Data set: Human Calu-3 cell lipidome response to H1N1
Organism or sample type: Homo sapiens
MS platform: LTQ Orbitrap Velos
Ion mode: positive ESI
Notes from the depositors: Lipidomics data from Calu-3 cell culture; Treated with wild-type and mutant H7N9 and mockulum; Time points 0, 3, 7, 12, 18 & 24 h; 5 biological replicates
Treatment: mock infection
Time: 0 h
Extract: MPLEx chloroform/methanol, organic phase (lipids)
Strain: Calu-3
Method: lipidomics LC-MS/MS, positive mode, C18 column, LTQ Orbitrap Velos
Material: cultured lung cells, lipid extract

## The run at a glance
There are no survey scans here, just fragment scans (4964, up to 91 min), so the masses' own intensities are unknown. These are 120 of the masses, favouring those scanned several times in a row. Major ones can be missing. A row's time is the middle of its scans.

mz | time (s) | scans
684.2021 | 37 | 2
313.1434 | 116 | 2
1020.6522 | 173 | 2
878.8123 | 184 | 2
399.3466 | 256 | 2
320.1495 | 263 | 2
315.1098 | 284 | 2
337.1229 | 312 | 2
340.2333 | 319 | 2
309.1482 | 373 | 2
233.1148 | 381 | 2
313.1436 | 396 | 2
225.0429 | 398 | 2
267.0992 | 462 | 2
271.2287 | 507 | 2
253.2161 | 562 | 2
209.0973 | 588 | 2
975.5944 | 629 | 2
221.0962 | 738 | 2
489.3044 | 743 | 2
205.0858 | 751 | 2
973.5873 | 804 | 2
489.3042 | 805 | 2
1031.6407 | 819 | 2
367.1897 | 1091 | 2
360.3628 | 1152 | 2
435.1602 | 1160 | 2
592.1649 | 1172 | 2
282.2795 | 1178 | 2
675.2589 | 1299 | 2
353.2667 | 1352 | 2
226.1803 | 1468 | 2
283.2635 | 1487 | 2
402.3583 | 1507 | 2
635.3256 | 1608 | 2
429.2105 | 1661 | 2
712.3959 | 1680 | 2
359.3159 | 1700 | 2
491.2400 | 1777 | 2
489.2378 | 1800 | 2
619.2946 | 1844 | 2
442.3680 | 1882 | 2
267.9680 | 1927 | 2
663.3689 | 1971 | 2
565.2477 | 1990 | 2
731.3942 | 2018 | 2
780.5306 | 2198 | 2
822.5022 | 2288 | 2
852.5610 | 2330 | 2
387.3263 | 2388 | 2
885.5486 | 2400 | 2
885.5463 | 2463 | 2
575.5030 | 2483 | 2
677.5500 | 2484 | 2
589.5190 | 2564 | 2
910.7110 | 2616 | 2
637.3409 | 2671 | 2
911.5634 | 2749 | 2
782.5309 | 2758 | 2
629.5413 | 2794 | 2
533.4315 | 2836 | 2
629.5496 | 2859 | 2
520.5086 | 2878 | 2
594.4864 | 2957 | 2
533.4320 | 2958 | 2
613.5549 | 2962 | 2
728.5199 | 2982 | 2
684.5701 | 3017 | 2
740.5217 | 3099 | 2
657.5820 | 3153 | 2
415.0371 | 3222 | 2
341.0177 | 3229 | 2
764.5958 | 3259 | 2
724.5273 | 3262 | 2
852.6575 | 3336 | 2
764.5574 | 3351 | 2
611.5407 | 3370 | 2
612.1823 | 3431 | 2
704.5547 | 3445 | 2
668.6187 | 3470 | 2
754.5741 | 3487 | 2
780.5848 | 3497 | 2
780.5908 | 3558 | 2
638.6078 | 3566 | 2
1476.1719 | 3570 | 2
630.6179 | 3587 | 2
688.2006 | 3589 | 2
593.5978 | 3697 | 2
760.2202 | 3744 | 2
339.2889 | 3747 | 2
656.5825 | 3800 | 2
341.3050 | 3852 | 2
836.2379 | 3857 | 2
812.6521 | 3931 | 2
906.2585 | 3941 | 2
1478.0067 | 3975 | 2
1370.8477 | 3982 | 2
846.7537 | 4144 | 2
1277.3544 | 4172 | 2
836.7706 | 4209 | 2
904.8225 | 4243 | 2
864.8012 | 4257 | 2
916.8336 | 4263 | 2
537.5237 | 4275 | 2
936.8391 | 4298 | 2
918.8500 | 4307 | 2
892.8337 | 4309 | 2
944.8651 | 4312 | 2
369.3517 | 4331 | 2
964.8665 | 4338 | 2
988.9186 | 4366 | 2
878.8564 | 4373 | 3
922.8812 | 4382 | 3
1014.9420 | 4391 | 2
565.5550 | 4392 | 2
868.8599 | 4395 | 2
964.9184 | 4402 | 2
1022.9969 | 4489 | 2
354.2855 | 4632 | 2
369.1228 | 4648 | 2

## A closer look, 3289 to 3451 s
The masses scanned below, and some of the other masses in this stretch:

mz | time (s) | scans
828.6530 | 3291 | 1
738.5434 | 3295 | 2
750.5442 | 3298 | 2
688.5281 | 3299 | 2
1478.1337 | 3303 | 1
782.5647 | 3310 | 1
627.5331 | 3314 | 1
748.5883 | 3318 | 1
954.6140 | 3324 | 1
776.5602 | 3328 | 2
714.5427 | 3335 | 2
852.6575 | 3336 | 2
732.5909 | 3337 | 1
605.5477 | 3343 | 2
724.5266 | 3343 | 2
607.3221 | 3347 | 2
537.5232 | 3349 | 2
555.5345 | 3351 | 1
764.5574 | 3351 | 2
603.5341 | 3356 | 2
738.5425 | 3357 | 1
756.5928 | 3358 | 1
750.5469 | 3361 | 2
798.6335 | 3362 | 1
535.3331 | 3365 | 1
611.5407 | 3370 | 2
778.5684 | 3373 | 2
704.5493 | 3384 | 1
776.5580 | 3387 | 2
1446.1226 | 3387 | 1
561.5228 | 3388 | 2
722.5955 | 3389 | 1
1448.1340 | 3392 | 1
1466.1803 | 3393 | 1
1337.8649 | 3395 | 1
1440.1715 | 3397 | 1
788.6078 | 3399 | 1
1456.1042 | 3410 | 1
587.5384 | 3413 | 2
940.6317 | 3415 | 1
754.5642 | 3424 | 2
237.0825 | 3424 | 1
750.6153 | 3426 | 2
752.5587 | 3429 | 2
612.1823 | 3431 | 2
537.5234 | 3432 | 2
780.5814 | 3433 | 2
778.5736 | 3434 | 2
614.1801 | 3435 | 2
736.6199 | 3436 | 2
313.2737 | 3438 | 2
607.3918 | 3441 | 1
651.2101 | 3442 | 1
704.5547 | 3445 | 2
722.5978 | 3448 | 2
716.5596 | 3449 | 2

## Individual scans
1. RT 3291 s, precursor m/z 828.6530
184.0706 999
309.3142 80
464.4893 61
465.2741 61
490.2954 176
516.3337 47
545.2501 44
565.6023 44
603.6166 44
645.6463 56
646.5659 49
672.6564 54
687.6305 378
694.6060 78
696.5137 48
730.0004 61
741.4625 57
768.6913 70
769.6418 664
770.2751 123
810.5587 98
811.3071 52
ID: Formula only (level 4): ion C47H91NO8P+; adduct uncertain.
Peak assignments: 687.6305: C45H83O4+ loss of C2H8NO4P; 309.3142: C21H41O+

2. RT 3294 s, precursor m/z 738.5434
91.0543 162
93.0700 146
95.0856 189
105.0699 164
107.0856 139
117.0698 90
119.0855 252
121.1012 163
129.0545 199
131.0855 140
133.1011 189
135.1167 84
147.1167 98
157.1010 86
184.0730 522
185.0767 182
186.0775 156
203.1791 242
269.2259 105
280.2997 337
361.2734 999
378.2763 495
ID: The ion is C42H77NO7P+. Class: Glycerophospholipids.
Peak assignments: 378.2763: C19H41NO4P+; 361.2734: C23H37O3+; 280.2997: C19H38N+; 269.2259: C20H29+; 203.1791: C15H23+; 184.0730: C5H15NO4P+; 157.1010: C12H13+; 147.1167: C11H15+; 135.1167: C10H15+; 133.1011: C10H13+; 131.0855: C10H11+; 129.0545: C6H9O3+; 121.1012: C9H13+; 119.0855: C9H11+; 117.0698: C9H9+; 107.0856: C8H11+; 105.0699: C8H9+; 95.0856: C7H11+; 93.0700: C7H9+; 91.0543: C7H7+

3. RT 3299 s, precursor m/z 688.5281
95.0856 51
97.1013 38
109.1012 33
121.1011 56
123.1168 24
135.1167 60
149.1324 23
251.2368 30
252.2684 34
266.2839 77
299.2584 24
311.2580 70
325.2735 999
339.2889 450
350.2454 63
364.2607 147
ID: Likely formula C38H74NO7P ([M+H]+, ion C38H75NO7P+). Class: Glycerophospholipids.
Peak assignments: 364.2607: C18H39NO4P+; 350.2454: C17H37NO4P+; 339.2889: C21H39O3+; 325.2735: C20H37O3+; 311.2580: C19H35O3+; 266.2839: C18H36N+; 135.1167: C10H15+; 121.1011: C9H13+; 95.0856: C7H11+

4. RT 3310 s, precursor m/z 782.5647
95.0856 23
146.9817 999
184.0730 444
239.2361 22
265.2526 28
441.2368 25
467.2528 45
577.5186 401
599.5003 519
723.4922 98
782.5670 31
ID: [M+Na]+ of PC 34:1, C42H82NO8P.
Peak assignments: 782.5670: precursor; 723.4922: C39H73NaO8P+ loss of C3H9N; 467.2528: C23H41NaO6P+; 146.9817: C2H5NaO4P+

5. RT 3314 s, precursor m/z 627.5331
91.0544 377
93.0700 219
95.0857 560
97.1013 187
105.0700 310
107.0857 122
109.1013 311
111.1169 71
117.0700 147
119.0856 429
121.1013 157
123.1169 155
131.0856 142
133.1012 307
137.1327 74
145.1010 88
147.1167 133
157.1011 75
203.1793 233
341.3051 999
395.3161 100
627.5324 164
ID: Likely formula C41H72O5 ([M+H-H2O]+, ion C41H71O4+). Class: Glycerolipids.
Peak assignments: 627.5324: precursor; 395.3161: C24H43O4+; 341.3051: C21H41O3+; 203.1793: C15H23+; 157.1011: C12H13+; 147.1167: C11H15+; 145.1010: C11H13+; 137.1327: C10H17+; 133.1012: C10H13+; 131.0856: C10H11+; 123.1169: C9H15+; 121.1013: C9H13+; 119.0856: C9H11+; 117.0700: C9H9+; 111.1169: C8H15+; 109.1013: C8H13+; 107.0857: C8H11+; 105.0700: C8H9+; 97.1013: C7H13+; 95.0857: C7H11+; 93.0700: C7H9+; 91.0544: C7H7+

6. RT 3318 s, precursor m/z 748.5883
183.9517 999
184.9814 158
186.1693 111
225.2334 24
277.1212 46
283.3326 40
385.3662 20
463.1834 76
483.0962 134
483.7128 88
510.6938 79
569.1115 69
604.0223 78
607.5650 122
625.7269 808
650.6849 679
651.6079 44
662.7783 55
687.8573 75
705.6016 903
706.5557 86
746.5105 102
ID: Best ion formula, uncertain: C41H83NO8P+. A better scan would help confirm this. Some main peaks are unassigned, so the spectrum may be mixed.

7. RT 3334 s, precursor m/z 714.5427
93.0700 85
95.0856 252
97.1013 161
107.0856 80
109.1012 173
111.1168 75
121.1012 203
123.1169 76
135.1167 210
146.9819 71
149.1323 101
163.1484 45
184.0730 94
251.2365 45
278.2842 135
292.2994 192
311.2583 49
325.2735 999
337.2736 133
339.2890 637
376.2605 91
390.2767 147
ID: Likely formula C40H76NO7P ([M+H]+, ion C40H77NO7P+). Class: Glycerophospholipids.
Peak assignments: 390.2767: C20H41NO4P+; 376.2605: C19H39NO4P+; 339.2890: C21H39O3+; 337.2736: C21H37O3+; 325.2735: C20H37O3+; 311.2583: C19H35O3+; 292.2994: C20H38N+; 278.2842: C19H36N+; 251.2365: C17H31O+; 184.0730: C5H15NO4P+; 163.1484: C12H19+; 149.1323: C11H17+; 135.1167: C10H15+; 123.1169: C9H15+; 121.1012: C9H13+; 111.1168: C8H15+; 109.1012: C8H13+; 107.0856: C8H11+; 97.1013: C7H13+; 95.0856: C7H11+; 93.0700: C7H9+

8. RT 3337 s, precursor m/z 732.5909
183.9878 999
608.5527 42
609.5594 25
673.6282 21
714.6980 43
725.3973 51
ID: Best ion formula, uncertain: C41H83NO7P+.

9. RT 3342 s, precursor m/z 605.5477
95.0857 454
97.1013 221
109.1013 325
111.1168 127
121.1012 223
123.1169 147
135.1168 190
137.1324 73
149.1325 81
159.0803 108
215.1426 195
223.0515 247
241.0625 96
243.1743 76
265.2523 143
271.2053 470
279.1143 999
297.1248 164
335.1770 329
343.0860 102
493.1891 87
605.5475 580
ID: By mass alone: 149.1325 C11H17+, 137.1324 C10H17+, 135.1168 C10H15+, 123.1169 C9H15+, 121.1012 C9H13+, 111.1168 C8H15+, 109.1013 C8H13+, 97.1013 C7H13+, 95.0857 C7H11+.

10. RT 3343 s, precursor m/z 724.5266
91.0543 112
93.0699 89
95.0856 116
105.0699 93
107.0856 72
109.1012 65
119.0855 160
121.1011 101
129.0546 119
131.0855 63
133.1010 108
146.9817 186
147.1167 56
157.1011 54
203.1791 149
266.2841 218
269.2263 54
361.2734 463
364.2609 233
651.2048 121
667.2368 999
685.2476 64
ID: The ion is C41H75NO7P+. Class: Glycerophospholipids.
Peak assignments: 364.2609: C18H39NO4P+; 361.2734: C23H37O3+; 269.2263: C20H29+; 266.2841: C18H36N+; 203.1791: C15H23+; 157.1011: C12H13+; 147.1167: C11H15+; 133.1010: C10H13+; 131.0855: C10H11+; 129.0546: C6H9O3+; 121.1011: C9H13+; 119.0855: C9H11+; 109.1012: C8H13+; 107.0856: C8H11+; 105.0699: C8H9+; 95.0856: C7H11+; 93.0699: C7H9+; 91.0543: C7H7+

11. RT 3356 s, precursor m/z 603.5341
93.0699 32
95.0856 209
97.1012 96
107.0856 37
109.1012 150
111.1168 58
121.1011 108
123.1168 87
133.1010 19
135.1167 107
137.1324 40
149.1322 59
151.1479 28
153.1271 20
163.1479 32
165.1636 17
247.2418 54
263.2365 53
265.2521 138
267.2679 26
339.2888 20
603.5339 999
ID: Likely formula C39H72O5 ([M+H-H2O]+, ion C39H71O4+). Class: Glycerolipids.
Peak assignments: 603.5339: precursor; 339.2888: C21H39O3+; 267.2679: C18H35O+; 265.2521: C18H33O+; 263.2365: C18H31O+; 247.2418: C18H31+; 165.1636: C12H21+; 163.1479: C12H19+; 153.1271: C10H17O+; 151.1479: C11H19+; 149.1322: C11H17+; 137.1324: C10H17+; 135.1167: C10H15+; 133.1010: C10H13+; 123.1168: C9H15+; 121.1011: C9H13+; 111.1168: C8H15+; 109.1012: C8H13+; 107.0856: C8H11+; 97.1012: C7H13+; 95.0856: C7H11+; 93.0699: C7H9+

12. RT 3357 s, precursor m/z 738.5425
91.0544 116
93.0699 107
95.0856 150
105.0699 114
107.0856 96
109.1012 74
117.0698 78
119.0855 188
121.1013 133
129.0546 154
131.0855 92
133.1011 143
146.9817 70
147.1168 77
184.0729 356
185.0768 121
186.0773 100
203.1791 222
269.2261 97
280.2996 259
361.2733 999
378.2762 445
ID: The ion is C42H77NO7P+. Class: Glycerophospholipids.
Peak assignments: 378.2762: C19H41NO4P+; 361.2733: C23H37O3+; 280.2996: C19H38N+; 269.2261: C20H29+; 203.1791: C15H23+; 184.0729: C5H15NO4P+; 147.1168: C11H15+; 133.1011: C10H13+; 131.0855: C10H11+; 129.0546: C6H9O3+; 121.1013: C9H13+; 119.0855: C9H11+; 117.0698: C9H9+; 109.1012: C8H13+; 107.0856: C8H11+; 105.0699: C8H9+; 95.0856: C7H11+; 93.0699: C7H9+; 91.0544: C7H7+

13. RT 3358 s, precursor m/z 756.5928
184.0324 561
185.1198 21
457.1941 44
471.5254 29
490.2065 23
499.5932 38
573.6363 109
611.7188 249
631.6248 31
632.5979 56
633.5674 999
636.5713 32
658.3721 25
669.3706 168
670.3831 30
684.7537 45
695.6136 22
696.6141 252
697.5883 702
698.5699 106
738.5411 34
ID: Best ion formula, uncertain: C43H83NO7P+. A better scan would help confirm this.

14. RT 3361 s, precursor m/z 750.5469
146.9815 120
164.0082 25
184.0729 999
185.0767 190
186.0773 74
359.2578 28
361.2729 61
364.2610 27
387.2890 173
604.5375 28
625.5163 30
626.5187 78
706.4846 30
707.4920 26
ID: The ion is C43H77NO7P+. Class: Glycerophospholipids.
Peak assignments: 387.2890: C25H39O3+; 361.2729: C23H37O3+; 184.0729: C5H15NO4P+

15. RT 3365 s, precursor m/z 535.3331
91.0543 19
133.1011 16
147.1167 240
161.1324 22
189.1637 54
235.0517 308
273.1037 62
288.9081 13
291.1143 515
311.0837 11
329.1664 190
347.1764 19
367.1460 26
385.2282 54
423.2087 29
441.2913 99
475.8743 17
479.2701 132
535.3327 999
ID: Best ion formula, uncertain: C34H48O3P+. Class: Benzene and substituted derivatives.
Candidates for C34H47O3P [M+H]+, with the chance of each: bis(2,4-ditert-butylphenyl) phenyl phosphite, CC(C)(C)c1ccc(OP(Oc2ccccc2)Oc2ccc(C(C)(C)C)cc2C(C)(C)C)c(C(C)(C)C)c1, p=18%; none of these, p=82%
Peak assignments: 535.3327: precursor; 479.2701: C30H40O3P+ loss of C4H8; 423.2087: C26H32O3P+ loss of C8H16; 367.1460: C22H24O3P+ loss of C12H24; 291.1143: C16H20O3P+; 235.0517: C12H12O3P+; 189.1637: C14H21+; 161.1324: C12H17+; 147.1167: C11H15+

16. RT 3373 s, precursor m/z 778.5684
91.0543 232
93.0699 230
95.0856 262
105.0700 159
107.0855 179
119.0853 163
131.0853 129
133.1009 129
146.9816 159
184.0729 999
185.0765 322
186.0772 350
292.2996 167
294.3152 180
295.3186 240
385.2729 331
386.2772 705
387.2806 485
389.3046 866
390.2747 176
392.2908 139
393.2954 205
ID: By mass alone: 133.1009 C10H13+, 131.0853 C10H11+, 119.0853 C9H11+, 107.0855 C8H11+, 105.0700 C8H9+, 95.0856 C7H11+, 93.0699 C7H9+, 91.0543 C7H7+. Often a marker: 91.0543 (benzyl or tropylium); isomers are possible.

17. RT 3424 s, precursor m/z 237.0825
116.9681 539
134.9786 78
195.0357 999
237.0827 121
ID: Likely inorganic or metal-containing ion.

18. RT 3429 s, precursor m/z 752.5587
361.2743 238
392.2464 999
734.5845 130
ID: Best ion formula, uncertain: C43H79NO7P+. Class: Glycerophospholipids.
Peak assignments: 392.2464: C23H37O3P+•; 361.2743: C23H37O3+

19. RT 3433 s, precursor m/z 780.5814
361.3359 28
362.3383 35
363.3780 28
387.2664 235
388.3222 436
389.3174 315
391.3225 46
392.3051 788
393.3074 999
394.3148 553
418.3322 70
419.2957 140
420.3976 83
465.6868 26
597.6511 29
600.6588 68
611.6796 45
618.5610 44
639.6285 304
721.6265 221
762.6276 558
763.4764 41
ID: The ion is C45H81NO7P+. The selected precursor is its M+2 isotope peak.

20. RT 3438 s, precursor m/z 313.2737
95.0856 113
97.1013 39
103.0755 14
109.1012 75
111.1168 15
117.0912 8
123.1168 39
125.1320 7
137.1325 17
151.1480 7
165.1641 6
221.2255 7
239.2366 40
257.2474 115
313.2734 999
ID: The ion is C19H37O3+. Class: Glycerolipids.
Peak assignments: 313.2734: precursor; 257.2474: C16H33O2+ loss of C3H4O; 239.2366: C16H31O+ loss of C3H6O2; 221.2255: C16H29+ loss of C3H8O3; 165.1641: C12H21+ loss of C7H16O3; 151.1480: C11H19+ loss of C8H18O3; 137.1325: C10H17+ loss of C9H20O3; 125.1320: C9H17+ loss of C10H20O3; 123.1168: C9H15+ loss of C10H22O3; 117.0912: C6H13O2+ loss of C13H24O; 111.1168: C8H15+; 109.1012: C8H13+; 103.0755: C5H11O2+; 97.1013: C7H13+; 95.0856: C7H11+

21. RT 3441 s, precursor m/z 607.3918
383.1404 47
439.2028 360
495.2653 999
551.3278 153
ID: Likely formula C38H55O4P ([M+H]+, ion C38H56O4P+). Class: Organic phosphoric acids and derivatives.
Candidates for C38H55O4P [M+H]+, with the chance of each: CC(C)(C)c1ccc(OP(=O)(Oc2ccc(C(C)(C)C)cc2C(C)(C)C)Oc2ccc(C(C)(C)C)cc2C(C)(C)C)cc1 (in silico), p=16%; (2-tert-butylphenyl) bis(2,4-ditert-butylphenyl) phosphate, CC(C)(C)c1ccc(OP(=O)(Oc2ccccc2C(C)(C)C)Oc2ccc(C(C)(C)C)cc2C(C)(C)C)c(C(C)(C)C)c1, p=4%; none of these, p=80%
Peak assignments: 551.3278: C34H48O4P+ loss of C4H8; 495.2653: C30H40O4P+ loss of C8H16; 439.2028: C26H32O4P+ loss of C12H24; 383.1404: C22H24O4P+

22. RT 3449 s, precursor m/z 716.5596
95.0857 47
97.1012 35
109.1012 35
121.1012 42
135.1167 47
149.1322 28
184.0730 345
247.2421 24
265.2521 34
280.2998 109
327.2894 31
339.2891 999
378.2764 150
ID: Likely formula C40H78NO7P ([M+H]+, ion C40H79NO7P+). Class: Glycerophospholipids.
Peak assignments: 378.2764: C19H41NO4P+; 339.2891: C21H39O3+; 280.2998: C19H38N+; 184.0730: C5H15NO4P+; 135.1167: C10H15+; 121.1012: C9H13+; 95.0857: C7H11+

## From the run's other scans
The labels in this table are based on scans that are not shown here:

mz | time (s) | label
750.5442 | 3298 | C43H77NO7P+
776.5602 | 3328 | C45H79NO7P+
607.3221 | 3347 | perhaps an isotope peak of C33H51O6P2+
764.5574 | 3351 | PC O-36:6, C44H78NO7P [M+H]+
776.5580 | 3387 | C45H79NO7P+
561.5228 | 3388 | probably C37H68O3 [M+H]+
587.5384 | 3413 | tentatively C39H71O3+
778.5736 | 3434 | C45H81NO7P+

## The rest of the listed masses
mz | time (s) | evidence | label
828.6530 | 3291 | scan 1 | C47H91NO8P+
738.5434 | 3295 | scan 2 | C42H77NO7P+
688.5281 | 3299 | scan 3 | probably C38H74NO7P [M+H]+
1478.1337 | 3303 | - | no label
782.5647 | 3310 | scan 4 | PC 34:1, C42H82NO8P [M+Na]+
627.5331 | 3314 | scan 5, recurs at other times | probably C41H72O5 [M+H-H2O]+ (perhaps background, or a peak's tail)
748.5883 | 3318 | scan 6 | tentatively C41H83NO8P+ (the spectrum may be mixed)
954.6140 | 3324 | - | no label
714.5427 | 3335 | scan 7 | probably C40H76NO7P [M+H]+
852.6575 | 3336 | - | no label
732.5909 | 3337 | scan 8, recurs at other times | tentatively C41H83NO7P+ (perhaps background, or a peak's tail)
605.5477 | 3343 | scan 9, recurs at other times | no label (perhaps background, or a peak's tail)
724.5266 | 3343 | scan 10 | C41H75NO7P+
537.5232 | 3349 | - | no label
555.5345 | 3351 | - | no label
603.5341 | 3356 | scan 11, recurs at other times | probably C39H72O5 [M+H-H2O]+ (perhaps background, or a peak's tail)
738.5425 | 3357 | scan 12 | C42H77NO7P+
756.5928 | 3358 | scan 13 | tentatively C43H83NO7P+
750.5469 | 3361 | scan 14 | C43H77NO7P+
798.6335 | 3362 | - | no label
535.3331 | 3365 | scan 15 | tentatively C34H48O3P+
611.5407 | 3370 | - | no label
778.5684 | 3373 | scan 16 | no label
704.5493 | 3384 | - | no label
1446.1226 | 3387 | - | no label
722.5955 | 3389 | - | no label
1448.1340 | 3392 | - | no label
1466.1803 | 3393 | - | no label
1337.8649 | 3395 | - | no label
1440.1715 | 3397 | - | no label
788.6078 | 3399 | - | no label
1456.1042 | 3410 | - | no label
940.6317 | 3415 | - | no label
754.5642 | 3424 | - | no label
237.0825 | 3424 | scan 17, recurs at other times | probably an inorganic or metal-containing ion (perhaps background, or a peak's tail)
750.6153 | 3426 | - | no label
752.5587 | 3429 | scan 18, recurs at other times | tentatively C43H79NO7P+ (perhaps background, or a peak's tail)
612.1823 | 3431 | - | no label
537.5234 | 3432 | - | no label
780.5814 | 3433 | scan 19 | perhaps an isotope peak of C45H81NO7P+
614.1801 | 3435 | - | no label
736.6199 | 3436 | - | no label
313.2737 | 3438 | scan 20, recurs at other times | C19H37O3+ (perhaps background, or a peak's tail)
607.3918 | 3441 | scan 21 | probably C38H55O4P [M+H]+
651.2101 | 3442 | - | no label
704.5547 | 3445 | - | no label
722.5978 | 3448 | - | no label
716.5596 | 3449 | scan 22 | probably C40H78NO7P [M+H]+